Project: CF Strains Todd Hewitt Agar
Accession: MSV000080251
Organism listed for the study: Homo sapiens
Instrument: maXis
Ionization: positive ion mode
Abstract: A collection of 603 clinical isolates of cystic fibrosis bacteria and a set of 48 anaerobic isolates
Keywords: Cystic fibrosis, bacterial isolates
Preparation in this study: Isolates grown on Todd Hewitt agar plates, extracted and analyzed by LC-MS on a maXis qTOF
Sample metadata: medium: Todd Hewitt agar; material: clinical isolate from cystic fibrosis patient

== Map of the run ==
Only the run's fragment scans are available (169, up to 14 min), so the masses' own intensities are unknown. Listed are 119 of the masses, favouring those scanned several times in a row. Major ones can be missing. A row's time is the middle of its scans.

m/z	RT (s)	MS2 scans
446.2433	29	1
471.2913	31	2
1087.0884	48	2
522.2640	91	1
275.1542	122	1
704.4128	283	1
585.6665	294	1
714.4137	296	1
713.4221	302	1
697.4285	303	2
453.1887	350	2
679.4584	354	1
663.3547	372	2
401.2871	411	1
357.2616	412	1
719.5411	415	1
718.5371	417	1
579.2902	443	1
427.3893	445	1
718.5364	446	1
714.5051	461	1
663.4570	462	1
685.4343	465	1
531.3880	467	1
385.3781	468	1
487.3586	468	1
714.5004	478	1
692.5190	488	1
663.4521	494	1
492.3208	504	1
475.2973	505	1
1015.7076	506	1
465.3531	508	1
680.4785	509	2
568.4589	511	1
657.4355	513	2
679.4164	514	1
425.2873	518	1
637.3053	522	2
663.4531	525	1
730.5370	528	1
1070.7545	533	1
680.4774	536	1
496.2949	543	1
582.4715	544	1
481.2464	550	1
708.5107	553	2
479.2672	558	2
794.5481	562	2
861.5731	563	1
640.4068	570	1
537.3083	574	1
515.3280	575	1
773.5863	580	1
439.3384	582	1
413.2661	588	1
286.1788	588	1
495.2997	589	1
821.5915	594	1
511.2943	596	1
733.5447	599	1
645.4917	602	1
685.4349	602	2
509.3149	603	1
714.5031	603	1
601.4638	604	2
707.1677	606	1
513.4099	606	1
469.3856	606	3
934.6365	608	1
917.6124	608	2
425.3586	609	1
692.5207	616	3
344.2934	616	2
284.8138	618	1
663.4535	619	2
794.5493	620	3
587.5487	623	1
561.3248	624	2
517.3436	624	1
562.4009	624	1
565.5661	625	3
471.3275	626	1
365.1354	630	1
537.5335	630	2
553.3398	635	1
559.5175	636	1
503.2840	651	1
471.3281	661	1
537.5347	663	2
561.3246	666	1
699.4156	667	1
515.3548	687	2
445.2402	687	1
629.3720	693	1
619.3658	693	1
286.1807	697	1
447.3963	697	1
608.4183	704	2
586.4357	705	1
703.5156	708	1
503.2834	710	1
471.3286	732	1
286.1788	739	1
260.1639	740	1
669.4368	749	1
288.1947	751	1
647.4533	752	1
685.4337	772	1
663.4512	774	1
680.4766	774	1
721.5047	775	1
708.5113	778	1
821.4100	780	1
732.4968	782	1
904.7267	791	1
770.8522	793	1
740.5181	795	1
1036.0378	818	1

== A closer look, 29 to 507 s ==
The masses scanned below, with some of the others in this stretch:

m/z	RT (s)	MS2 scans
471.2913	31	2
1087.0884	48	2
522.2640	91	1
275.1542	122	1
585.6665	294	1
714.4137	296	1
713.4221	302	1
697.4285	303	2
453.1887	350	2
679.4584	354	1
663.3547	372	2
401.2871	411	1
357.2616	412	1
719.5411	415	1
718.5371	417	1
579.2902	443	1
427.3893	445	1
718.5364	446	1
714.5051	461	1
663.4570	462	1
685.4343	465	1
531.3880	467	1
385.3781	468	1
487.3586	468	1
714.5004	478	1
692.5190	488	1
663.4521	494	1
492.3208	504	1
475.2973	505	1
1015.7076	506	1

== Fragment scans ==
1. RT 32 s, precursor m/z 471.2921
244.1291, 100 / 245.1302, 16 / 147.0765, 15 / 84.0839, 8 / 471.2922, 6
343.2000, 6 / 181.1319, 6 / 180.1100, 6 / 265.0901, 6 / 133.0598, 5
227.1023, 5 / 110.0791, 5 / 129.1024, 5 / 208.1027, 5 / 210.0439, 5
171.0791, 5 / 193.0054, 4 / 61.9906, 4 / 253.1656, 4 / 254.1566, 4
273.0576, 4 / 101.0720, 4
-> Likely formula C21H38N6O6 ([M+H]+, ion C21H39N6O6+). A better scan would help confirm this. Estimated probability 0.90.
Possible structures for C21H38N6O6 [M+H]+ (probability):
- CC(C)C(NC(=O)C(N)CCCCN)C(=O)N1CCCC1C(=O)NC(CCC(N)=O)C(=O)O (in silico) (0.14)
- none of these (0.86)
Peak formulas, by exact mass:
- 471.2922 C21H39N6O6+ (precursor)
- 273.0576 C7H9N6O6+
- 265.0901 C6H13N6O6+
- 244.1291 C10H18N3O4+
- 208.1027 C5H14N5O4+
- 181.1319 C10H17N2O+
- 171.0791 C12H11O+
- 147.0765 C5H11N2O3+
- 133.0598 C4H9N2O3+
- 129.1024 C6H13N2O+

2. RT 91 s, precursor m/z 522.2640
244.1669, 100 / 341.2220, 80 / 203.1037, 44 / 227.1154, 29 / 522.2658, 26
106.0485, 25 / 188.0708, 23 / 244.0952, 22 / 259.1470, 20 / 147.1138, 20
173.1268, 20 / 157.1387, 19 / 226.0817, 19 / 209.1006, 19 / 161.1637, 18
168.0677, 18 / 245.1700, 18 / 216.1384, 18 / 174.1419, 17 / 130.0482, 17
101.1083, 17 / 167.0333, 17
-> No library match. No formula scored well. Small ions: 161.1637 C8H21N2O+, 106.0485 C3H8NO3+, 101.1083 C5H13N2+.

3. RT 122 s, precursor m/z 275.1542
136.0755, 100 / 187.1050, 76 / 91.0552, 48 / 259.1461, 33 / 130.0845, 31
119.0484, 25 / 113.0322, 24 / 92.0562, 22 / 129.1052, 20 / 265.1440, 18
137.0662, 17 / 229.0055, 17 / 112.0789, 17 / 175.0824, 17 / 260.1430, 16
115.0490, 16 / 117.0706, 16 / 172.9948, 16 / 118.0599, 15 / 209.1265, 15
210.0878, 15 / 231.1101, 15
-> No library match. No formula scored well. Small ions: 117.0706 C9H9+, 115.0490 C4H7N2O2+, 91.0552 C7H7+. Possible markers: 91.0552 (benzyl or tropylium).

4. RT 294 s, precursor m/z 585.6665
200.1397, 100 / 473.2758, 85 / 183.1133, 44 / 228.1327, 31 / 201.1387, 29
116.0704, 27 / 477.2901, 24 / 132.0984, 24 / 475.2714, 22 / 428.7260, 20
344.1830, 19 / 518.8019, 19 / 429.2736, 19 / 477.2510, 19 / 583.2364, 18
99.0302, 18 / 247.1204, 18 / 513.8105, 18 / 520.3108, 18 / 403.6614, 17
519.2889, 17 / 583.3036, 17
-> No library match. No formula scored well. Small ions: 116.0704 C5H10NO2+.

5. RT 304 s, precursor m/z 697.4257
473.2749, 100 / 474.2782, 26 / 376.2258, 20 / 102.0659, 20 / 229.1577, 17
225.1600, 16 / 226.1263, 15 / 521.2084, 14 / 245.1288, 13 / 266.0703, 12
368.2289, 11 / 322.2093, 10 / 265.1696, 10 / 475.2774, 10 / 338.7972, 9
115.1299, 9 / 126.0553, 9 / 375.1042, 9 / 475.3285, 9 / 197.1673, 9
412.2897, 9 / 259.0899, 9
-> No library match. No formula scored well. Small ions: 126.0553 C6H8NO2+.

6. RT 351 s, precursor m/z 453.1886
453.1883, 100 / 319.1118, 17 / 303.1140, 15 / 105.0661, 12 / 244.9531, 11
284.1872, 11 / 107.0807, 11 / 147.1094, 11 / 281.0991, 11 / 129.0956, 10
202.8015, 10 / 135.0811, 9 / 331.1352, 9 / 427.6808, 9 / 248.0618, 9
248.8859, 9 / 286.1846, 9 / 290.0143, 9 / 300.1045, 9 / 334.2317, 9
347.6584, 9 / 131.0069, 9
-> Ion formula probably C24H30NaO7+. Another ion of the same compound would help confirm this.

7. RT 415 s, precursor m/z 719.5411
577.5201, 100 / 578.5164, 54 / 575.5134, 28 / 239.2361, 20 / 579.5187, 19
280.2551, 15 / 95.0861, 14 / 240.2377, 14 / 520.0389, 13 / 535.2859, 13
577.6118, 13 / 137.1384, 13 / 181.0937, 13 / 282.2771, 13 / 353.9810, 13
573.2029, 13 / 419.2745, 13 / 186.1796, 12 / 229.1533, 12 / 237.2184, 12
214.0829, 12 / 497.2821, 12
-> Ion formula probably C39H77NO8P+. The selected precursor is its M+1 isotope peak. Estimated probability 0.56.

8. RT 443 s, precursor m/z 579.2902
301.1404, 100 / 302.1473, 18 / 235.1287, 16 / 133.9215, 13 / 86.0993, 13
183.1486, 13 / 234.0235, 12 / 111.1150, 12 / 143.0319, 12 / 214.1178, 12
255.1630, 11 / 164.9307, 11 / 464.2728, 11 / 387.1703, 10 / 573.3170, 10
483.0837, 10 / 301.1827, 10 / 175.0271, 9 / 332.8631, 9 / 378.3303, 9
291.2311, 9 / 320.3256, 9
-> Ion formula probably C32H44NaO8+. A better scan would help confirm this. Estimated probability 0.82.
Peak formulas, by exact mass:
- 291.2311 C19H31O2+
- 235.1287 C12H20NaO3+
- 143.0319 C4H8NaO4+

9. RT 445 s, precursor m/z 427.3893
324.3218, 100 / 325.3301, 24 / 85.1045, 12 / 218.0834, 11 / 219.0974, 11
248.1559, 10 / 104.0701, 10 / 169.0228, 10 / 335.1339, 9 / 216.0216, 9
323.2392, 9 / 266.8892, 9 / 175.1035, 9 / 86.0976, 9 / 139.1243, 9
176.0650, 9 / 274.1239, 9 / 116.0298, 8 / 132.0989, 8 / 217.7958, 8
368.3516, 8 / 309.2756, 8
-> Likely formula C25H50N2O3 ([M+H]+, ion C25H51N2O3+). Much of the strong signal is not assigned to this ion.

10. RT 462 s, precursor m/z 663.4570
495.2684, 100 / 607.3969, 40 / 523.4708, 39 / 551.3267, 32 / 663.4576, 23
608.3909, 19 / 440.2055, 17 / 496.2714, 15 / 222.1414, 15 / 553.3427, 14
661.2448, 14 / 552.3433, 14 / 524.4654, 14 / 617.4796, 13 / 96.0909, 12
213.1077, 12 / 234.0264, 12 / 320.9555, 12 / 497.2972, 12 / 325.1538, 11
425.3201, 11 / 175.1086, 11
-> Composition C42H64O4P+; not identified further. A better scan would help confirm this.

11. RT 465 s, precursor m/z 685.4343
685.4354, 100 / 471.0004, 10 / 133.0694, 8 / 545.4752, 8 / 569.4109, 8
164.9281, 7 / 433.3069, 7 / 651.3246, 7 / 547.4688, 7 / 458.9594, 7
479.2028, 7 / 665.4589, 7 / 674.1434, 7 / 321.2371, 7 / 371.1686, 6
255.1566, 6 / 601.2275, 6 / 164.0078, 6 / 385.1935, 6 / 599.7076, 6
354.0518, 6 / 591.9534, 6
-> Ion formula probably C42H63NaO4P+. Another ion of the same compound would help confirm this.

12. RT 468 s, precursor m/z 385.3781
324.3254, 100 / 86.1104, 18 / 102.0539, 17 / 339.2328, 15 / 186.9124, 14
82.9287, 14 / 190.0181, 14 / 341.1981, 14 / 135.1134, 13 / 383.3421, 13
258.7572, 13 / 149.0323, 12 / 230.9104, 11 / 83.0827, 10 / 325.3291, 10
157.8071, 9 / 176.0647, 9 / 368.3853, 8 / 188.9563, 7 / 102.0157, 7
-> Ion formula probably C23H49N2O2+. A better scan would help confirm this.

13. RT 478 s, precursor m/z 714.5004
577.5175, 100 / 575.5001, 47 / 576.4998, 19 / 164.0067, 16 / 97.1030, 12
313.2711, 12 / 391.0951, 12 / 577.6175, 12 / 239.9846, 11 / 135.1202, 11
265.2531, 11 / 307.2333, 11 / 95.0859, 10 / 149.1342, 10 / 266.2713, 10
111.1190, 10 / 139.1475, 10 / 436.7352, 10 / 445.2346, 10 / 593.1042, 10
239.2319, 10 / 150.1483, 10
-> Ion formula probably C39H73NO8P+. A better scan would help confirm this. Estimated probability 0.68.
Peak formulas, by exact mass:
- 577.5175 C37H69O4+
- 576.4998 C36H66NO4+
- 575.5001 C37H67O4+
- 445.2346 C22H38O7P+
- 313.2711 C19H37O3+
- 265.2531 C18H33O+
- 139.1475 C10H19+
- 95.0859 C7H11+

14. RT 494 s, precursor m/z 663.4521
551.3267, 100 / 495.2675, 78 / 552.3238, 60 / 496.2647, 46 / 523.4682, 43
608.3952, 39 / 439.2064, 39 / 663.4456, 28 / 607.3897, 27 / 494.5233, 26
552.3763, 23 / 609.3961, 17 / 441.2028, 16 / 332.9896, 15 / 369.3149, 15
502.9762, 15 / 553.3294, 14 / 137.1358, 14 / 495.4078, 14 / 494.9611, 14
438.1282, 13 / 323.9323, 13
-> [M+H]+ of C42H63O4P; a weak lead is Tris(2,4-di-tert-butylphenyl)phosphate, CC(C)(C)c1ccc(OP(=O)(Oc2ccc(C(C)(C)C)cc2C(C)(C)C)Oc2ccc(C(C)(C)C)cc2C(C)(C)C)c(C(C)(C)C)c1 or something close to it.

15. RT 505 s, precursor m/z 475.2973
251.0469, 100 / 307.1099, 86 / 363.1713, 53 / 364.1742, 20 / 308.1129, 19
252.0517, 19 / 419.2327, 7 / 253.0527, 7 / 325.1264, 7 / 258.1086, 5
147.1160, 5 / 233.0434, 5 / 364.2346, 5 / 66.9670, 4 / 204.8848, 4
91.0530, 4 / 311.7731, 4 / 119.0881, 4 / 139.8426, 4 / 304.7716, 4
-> [M+H]+ of C28H43O4P; best candidate, uncertain: bis(2,4-ditert-butylphenyl) hydrogen phosphate, CC(C)(C)c1ccc(OP(=O)(O)Oc2ccc(C(C)(C)C)cc2C(C)(C)C)c(C(C)(C)C)c1. Estimated probability 0.67.
Possible structures for C28H43O4P [M+H]+ (probability):
- bis(2,4-ditert-butylphenyl) hydrogen phosphate, CC(C)(C)c1ccc(OP(=O)(O)Oc2ccc(C(C)(C)C)cc2C(C)(C)C)c(C(C)(C)C)c1 (0.67)
- none of these (0.33)
Peak formulas, by exact mass:
- 419.2327 C24H36O4P+
- 363.1713 C20H28O4P+
- 307.1099 C16H20O4P+
- 147.1160 C11H15+
- 91.0530 C7H7+

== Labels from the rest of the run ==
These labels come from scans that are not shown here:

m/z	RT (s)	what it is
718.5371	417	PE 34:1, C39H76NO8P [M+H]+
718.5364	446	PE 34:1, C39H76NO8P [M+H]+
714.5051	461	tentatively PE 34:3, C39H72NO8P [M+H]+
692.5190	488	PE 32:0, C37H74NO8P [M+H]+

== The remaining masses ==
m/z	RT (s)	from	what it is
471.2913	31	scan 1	probably C21H38N6O6 [M+H]+
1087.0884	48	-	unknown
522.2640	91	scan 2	unknown
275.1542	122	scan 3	unknown
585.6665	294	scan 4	unknown
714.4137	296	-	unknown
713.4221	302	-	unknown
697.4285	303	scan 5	unknown
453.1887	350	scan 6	tentatively C24H30NaO7+
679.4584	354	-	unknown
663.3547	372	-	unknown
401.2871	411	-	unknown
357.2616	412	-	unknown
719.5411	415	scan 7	perhaps an isotope peak of C39H77NO8P+
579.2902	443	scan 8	tentatively C32H44NaO8+
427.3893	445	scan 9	probably C25H50N2O3 [M+H]+ (the spectrum may be mixed)
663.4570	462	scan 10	probably C42H64O4P+
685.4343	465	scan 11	tentatively C42H63NaO4P+
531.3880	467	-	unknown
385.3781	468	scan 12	tentatively C23H49N2O2+
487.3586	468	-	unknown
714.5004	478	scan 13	tentatively C39H73NO8P+
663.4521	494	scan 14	tentatively Tris(2,4-di-tert-butylphenyl)phosphate or an isomer, C42H63O4P [M+H]+, usually a lab contaminant
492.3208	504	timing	probably [M+NH4]+ of the molecule that gives 475.2973 (C28H43O4P), usually a lab contaminant
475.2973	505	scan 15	tentatively bis(2,4-ditert-butylphenyl) hydrogen phosphate, C28H43O4P [M+H]+, usually a lab contaminant
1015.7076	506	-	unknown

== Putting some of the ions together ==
- At 505 s, 2 masses probably come from one molecule, tentatively bis(2,4-ditert-butylphenyl) hydrogen phosphate (C28H43O4P), usually a lab contaminant: 475.2973 [M+H]+ and 492.3208 [M+NH4]+.